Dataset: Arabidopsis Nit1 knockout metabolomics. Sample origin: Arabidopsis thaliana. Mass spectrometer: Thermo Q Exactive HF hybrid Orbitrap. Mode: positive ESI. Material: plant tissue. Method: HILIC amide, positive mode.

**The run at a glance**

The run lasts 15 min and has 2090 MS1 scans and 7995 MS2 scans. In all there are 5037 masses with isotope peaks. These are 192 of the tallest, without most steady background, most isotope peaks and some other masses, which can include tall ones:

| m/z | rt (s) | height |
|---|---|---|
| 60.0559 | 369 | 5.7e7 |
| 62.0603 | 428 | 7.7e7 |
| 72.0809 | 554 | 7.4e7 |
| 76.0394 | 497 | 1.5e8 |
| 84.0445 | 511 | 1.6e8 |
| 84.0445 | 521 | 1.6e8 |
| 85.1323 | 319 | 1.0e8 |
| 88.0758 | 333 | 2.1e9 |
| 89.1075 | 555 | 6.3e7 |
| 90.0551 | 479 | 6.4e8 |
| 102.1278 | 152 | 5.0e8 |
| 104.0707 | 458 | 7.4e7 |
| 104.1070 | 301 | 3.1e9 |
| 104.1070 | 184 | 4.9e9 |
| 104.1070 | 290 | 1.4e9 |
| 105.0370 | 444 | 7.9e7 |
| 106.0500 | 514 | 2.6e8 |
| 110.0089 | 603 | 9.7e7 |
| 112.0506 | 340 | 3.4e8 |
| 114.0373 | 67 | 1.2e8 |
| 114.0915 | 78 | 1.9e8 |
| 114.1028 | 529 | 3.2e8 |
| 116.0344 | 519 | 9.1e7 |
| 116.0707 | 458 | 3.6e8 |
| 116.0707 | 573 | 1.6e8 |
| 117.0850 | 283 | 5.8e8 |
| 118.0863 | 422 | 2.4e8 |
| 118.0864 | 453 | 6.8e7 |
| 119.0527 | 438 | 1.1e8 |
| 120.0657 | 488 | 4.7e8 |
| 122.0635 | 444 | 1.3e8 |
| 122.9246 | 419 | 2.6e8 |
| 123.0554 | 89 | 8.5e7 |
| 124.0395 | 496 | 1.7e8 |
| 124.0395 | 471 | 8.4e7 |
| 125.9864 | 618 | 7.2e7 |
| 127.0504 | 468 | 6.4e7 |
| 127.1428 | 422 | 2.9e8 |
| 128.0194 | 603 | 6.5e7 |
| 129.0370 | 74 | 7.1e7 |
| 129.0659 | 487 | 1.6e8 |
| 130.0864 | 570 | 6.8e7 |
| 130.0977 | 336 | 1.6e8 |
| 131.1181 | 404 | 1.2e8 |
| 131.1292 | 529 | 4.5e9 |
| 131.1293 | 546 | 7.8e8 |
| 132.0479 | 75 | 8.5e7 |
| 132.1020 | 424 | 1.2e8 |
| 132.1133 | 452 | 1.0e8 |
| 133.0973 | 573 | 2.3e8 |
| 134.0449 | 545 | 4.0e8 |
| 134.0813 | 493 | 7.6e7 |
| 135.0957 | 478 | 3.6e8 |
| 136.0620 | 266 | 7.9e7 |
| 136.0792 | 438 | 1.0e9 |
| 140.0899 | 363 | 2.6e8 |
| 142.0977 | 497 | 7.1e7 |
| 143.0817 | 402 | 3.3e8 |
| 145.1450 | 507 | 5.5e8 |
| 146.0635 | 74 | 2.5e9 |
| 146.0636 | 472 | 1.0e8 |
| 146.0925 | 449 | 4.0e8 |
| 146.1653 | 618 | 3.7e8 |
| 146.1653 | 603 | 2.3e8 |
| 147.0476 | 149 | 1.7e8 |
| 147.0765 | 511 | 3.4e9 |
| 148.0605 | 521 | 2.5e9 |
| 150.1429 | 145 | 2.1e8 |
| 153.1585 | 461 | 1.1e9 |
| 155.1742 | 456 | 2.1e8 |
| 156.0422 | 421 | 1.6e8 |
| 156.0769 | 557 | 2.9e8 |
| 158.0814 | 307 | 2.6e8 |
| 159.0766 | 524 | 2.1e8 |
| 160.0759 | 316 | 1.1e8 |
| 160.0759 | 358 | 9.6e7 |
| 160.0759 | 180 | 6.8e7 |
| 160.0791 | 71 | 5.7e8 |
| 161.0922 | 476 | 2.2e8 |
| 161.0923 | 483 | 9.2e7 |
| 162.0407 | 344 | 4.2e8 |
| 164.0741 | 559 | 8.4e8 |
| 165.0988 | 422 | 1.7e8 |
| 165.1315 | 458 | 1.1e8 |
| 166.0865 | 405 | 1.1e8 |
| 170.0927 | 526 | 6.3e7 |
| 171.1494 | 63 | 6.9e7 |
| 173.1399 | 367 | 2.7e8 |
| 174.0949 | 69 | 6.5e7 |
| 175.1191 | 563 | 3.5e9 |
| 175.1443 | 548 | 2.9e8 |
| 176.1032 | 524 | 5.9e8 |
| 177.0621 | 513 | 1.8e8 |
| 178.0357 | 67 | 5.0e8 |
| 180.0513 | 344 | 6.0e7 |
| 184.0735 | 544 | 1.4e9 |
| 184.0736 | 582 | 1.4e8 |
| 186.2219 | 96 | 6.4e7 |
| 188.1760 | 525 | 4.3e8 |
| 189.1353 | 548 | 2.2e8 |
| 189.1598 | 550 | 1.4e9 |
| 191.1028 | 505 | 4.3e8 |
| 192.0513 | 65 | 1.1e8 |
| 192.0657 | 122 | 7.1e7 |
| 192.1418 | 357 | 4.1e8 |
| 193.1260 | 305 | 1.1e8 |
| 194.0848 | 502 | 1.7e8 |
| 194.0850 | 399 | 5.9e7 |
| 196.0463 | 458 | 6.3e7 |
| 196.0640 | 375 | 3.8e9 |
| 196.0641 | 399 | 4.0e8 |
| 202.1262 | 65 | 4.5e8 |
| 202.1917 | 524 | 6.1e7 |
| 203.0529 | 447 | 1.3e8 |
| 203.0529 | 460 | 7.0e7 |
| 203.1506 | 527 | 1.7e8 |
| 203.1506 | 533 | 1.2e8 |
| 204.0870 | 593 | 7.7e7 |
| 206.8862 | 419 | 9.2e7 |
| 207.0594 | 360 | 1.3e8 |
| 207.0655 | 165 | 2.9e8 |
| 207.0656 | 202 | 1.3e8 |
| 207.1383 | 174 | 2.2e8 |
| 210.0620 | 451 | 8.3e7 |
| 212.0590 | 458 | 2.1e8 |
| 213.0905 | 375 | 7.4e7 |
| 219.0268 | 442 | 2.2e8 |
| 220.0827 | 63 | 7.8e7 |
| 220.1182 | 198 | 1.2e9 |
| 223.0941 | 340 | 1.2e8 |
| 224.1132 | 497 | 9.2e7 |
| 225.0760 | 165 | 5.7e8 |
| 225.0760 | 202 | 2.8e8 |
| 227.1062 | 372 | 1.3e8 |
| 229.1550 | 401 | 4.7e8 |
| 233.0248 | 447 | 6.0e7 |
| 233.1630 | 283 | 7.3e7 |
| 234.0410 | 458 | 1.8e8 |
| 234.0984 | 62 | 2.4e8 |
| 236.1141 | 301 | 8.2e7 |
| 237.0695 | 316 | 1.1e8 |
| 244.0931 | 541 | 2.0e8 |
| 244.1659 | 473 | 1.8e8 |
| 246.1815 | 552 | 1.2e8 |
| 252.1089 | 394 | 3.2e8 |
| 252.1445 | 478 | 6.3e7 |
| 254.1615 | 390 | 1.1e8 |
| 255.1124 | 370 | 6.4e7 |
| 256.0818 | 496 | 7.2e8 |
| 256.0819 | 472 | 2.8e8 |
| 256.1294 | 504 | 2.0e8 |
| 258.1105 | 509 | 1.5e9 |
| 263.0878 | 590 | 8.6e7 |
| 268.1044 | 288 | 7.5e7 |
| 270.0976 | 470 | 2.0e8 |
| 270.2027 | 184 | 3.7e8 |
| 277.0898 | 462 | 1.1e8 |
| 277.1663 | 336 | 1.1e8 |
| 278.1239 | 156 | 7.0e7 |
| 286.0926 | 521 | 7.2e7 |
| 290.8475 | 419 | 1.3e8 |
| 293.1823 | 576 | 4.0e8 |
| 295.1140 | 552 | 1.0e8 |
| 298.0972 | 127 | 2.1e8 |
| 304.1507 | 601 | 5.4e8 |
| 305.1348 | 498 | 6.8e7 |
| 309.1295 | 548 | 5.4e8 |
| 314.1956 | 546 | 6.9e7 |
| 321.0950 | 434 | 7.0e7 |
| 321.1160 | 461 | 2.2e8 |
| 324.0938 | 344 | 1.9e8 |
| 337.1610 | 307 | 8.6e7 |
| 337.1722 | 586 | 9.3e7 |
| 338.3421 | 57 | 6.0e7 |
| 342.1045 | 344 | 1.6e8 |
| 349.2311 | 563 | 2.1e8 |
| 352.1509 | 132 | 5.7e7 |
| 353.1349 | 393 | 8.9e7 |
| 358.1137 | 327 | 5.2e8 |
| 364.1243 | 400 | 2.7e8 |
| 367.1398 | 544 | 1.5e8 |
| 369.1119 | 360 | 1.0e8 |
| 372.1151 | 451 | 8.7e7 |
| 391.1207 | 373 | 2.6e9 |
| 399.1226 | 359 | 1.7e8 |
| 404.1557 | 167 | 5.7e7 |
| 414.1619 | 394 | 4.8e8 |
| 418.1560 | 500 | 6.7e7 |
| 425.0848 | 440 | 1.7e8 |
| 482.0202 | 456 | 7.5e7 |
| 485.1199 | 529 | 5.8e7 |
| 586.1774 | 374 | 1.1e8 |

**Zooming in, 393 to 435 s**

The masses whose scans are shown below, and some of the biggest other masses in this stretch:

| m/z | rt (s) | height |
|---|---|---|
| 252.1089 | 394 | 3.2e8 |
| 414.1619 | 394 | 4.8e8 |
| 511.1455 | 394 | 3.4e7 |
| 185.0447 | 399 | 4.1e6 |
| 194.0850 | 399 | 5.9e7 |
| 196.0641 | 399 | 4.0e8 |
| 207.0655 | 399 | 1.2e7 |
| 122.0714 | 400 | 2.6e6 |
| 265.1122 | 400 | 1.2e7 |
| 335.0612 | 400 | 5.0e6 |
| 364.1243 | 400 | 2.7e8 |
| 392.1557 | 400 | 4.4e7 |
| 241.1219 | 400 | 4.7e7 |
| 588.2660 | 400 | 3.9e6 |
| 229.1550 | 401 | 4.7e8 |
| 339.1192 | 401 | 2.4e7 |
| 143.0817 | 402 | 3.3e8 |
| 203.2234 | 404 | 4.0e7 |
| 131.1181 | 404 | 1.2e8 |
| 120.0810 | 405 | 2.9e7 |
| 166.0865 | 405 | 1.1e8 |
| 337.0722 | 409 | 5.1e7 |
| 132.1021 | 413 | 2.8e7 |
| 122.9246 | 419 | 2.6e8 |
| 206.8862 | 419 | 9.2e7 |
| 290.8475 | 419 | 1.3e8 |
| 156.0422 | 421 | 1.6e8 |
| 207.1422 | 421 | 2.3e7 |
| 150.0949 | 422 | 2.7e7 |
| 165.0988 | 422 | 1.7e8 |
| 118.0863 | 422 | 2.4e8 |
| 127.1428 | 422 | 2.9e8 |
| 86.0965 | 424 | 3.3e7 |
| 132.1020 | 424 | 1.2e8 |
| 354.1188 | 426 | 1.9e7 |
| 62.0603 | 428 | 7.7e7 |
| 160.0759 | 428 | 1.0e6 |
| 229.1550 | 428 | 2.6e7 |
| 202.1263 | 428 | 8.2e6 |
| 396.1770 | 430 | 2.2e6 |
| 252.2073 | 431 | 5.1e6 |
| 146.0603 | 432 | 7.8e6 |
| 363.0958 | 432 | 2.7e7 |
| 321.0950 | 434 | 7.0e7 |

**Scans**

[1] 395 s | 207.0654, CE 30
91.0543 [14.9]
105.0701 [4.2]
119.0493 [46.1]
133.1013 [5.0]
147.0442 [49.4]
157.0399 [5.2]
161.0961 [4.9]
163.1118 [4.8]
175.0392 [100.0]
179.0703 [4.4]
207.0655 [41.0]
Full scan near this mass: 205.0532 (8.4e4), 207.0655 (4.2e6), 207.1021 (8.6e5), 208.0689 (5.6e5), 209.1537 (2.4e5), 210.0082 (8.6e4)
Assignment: Fragments: 179.0703 C10H11O3+, 175.0392 C10H7O3+, 147.0442 C9H7O2+, 119.0493 C8H7O+, 105.0701 C8H9+, 91.0543 C7H7+. The ion is C11H11O4+. Class: Cinnamic acids and derivatives.

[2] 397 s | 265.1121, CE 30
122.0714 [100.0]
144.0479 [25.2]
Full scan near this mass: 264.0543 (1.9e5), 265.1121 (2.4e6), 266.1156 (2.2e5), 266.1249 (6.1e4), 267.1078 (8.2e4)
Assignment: Assigned ions: 144.0479 C6H10NOS+, 122.0714 C6H8N3+. The ion is C12H17N4OS+. Class: Diazines.

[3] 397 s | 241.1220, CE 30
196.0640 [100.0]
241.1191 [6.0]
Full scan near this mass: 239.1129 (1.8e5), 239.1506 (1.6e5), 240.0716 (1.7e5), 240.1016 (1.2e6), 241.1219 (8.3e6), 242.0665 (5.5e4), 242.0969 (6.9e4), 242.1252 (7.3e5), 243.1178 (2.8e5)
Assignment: The ion is C8H21N2O4S+.

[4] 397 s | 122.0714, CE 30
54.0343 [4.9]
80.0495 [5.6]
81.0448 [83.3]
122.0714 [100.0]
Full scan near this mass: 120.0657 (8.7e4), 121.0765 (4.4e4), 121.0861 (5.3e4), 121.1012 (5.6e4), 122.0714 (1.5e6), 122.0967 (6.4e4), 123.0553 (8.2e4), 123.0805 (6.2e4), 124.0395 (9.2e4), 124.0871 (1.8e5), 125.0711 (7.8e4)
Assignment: Comes out with scan 2, whose fragments include this mass, so it may be a piece formed before the scan. From this scan alone: Assigned product ions: 81.0448 C4H5N2+, 80.0495 C5H6N+, 54.0343 C3H4N+. The ion is C6H8N3+.

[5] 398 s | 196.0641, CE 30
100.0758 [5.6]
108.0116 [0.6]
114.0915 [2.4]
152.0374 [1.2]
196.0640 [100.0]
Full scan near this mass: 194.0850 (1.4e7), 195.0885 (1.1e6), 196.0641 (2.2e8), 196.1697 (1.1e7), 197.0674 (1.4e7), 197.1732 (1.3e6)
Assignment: Likely formula C6H13NO4S ([M+H]+, ion C6H14NO4S+). Class: Oxazinanes.
Candidates for C6H13NO4S [M+H]+, with the chance of each: MES, O=S(=O)(O)CCN1CCOCC1 (0.50); not listed (0.50)

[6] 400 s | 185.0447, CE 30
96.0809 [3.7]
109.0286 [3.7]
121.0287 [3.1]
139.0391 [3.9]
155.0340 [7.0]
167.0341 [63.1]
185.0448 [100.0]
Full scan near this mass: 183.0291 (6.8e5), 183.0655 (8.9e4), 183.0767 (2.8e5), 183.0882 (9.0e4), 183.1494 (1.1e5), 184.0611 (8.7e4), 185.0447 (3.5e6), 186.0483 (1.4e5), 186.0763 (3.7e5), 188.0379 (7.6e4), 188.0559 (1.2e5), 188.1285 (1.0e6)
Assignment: Fragments: 167.0341 C8H7O4+, 155.0340 C7H7O4+. Likely formula C8H8O5 ([M+H]+, ion C8H9O5+).

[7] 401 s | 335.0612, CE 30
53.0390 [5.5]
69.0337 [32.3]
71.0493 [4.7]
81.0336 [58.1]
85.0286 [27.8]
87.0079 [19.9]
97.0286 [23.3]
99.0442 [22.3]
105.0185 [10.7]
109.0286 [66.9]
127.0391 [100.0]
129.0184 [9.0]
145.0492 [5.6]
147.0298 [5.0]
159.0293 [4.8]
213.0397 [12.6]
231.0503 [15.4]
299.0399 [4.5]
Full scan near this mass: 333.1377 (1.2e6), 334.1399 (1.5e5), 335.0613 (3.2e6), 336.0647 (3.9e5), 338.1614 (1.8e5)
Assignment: Assigned ions: 127.0391 C6H7O3+, 109.0286 C6H5O2+, 81.0336 C5H5O+. Best ion formula, uncertain: C12H15O11+.

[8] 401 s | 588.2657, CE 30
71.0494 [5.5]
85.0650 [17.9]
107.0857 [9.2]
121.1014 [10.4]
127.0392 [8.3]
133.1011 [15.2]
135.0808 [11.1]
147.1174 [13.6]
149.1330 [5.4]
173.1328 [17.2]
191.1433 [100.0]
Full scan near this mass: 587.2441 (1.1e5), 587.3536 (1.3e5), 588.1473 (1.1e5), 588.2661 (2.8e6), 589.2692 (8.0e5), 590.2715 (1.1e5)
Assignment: Fragments: 191.1433 C13H19O+, 173.1328 C13H17+, 85.0650 C5H9O+. Best ion formula, uncertain: C27H42NO13+.

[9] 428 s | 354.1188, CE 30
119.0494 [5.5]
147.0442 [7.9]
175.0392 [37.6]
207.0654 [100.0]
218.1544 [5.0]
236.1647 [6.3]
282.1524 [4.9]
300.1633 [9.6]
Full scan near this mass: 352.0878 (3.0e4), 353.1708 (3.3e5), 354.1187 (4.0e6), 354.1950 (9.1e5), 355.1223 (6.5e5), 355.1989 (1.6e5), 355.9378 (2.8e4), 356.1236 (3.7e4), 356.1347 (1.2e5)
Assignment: Assigned product ions: 207.0654 C11H11O4+, 175.0392 C10H7O3+, 147.0442 C9H7O2+. The ion is C16H20NO8+.

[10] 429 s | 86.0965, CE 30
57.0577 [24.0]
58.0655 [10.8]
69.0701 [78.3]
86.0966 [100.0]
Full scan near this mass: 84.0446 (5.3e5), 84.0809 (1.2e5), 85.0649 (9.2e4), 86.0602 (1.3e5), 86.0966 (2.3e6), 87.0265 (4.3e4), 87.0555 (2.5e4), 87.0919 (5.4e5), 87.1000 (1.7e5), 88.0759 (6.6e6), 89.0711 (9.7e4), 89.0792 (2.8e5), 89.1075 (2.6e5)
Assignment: Fragments: 69.0701 C5H9+, 58.0655 C3H8N+. The ion is C5H12N+.

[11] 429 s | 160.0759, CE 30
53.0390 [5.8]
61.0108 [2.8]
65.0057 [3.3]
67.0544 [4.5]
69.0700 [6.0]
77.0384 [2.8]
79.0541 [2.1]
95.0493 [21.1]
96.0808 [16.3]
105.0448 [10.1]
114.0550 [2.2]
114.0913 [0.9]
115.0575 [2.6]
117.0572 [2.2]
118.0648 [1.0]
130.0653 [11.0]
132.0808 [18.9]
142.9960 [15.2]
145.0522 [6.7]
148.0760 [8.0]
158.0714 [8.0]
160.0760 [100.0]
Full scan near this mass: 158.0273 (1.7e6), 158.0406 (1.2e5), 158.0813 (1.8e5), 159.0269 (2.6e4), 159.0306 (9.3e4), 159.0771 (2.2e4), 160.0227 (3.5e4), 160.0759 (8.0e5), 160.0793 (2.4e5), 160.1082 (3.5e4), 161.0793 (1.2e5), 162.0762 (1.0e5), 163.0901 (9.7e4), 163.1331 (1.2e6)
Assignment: The ion is C10H10NO+.

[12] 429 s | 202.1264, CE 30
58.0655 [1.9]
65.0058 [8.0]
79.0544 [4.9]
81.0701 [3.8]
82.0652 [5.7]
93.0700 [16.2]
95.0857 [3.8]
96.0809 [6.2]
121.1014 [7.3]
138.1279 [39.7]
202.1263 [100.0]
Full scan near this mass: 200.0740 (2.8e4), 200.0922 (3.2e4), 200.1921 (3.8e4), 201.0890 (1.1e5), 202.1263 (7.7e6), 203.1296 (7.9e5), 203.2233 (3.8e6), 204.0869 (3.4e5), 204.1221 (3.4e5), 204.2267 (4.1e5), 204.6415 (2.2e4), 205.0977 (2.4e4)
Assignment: Fragments: 138.1279 C9H16N+, 121.1014 C9H13+, 96.0809 C6H10N+, 93.0700 C7H9+, 82.0652 C5H8N+, 79.0544 C6H7+. [M+H]+, C10H19NOS, C(CCCCCCCC#N)S(C)=O, 9-methanesulfinylnonanenitrile [level 2]. Class: Organosulfur compounds / Sulfoxides.

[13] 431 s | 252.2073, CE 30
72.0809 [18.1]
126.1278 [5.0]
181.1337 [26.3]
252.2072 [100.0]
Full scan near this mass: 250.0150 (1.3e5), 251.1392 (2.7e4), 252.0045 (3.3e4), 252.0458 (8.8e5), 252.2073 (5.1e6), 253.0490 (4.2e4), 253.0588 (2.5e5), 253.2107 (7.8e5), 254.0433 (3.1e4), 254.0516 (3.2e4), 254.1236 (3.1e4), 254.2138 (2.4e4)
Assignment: Fragment formulas: 181.1337 C10H17N2O+, 126.1278 C8H16N+, 72.0809 C4H10N+. Likely formula C14H25N3O ([M+H]+, ion C14H26N3O+).

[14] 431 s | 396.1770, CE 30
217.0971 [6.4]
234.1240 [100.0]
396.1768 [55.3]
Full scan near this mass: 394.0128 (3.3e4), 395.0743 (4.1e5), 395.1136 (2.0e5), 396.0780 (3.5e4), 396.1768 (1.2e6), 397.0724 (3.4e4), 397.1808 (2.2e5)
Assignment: Fragment formulas: 234.1240 C12H16N3O2+, 217.0971 C12H13N2O2+. Likely formula C18H25N3O7 ([M+H]+, ion C18H26N3O7+).

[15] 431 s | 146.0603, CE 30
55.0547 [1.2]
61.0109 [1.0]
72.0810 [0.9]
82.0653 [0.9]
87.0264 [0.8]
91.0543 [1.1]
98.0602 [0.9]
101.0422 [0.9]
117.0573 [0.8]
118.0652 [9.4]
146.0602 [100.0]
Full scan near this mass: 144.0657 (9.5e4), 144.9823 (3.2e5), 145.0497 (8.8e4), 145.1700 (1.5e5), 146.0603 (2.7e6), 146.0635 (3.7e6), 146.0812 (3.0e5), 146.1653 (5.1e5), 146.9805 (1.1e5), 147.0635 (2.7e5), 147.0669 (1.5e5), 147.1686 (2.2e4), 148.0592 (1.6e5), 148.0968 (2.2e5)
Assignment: Fragments: 118.0652 C8H8N+, 91.0543 C7H7+. The ion is C9H8NO+.

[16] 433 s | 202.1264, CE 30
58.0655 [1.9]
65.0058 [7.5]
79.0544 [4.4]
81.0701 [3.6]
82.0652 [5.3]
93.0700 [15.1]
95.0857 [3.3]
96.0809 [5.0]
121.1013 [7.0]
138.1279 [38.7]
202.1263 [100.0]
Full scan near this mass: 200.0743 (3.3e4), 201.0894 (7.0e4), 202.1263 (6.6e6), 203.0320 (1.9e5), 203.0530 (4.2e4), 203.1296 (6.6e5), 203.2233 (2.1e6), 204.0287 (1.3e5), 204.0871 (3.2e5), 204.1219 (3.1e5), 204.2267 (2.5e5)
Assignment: Assigned ions: 138.1279 C9H16N+, 121.1013 C9H13+, 93.0700 C7H9+. Putatively 9-methanesulfinylnonanenitrile (C10H19NOS, [M+H]+): CS(=O)CCCCCCCCC#N. Compound class: Organosulfur compounds / Sulfoxides.

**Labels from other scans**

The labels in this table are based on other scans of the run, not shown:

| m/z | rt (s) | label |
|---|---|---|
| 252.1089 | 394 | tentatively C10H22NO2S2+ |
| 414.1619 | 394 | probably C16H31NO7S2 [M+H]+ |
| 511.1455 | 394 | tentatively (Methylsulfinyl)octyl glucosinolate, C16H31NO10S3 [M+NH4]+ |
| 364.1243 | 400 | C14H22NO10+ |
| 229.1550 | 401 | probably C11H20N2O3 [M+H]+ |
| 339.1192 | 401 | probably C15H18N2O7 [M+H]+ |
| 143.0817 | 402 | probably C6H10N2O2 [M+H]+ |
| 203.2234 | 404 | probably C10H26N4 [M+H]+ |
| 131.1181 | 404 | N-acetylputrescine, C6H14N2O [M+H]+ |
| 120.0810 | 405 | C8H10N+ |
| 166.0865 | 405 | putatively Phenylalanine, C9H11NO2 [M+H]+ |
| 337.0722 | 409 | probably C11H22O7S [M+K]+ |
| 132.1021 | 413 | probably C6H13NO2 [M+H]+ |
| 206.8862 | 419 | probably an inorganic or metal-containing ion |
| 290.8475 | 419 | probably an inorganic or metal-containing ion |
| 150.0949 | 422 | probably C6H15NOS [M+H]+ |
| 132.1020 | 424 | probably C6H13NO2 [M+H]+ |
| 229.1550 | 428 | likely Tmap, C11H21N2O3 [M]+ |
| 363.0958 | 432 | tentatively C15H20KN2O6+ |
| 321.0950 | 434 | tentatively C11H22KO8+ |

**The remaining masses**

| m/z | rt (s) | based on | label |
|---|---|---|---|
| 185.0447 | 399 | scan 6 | probably C8H8O5 [M+H]+ |
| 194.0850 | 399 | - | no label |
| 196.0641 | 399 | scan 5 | probably C6H13NO4S [M+H]+ |
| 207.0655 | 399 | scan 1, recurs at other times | C11H11O4+ (perhaps background, or a peak's tail) |
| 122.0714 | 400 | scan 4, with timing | C6H8N3+, probably an in-source fragment of the molecule that gives 265.1122 (C12H17N4OS+) |
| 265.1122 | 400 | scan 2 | C12H17N4OS+ |
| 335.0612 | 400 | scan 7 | tentatively C12H15O11+ |
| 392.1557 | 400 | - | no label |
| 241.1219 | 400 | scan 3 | C8H21N2O4S+ |
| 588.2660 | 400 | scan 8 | tentatively C27H42NO13+ |
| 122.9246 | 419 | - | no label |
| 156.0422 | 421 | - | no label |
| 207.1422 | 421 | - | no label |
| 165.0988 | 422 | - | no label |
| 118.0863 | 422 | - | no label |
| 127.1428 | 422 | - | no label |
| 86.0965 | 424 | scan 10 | C5H12N+ |
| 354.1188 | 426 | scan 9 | C16H20NO8+ |
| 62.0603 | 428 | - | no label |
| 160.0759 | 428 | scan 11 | C10H10NO+ |
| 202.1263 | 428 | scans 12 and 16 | putatively 9-methanesulfinylnonanenitrile, C10H19NOS [M+H]+ |
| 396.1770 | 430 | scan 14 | probably C18H25N3O7 [M+H]+ |
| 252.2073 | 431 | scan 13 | probably C14H25N3O [M+H]+ |
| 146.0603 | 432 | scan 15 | C9H8NO+ |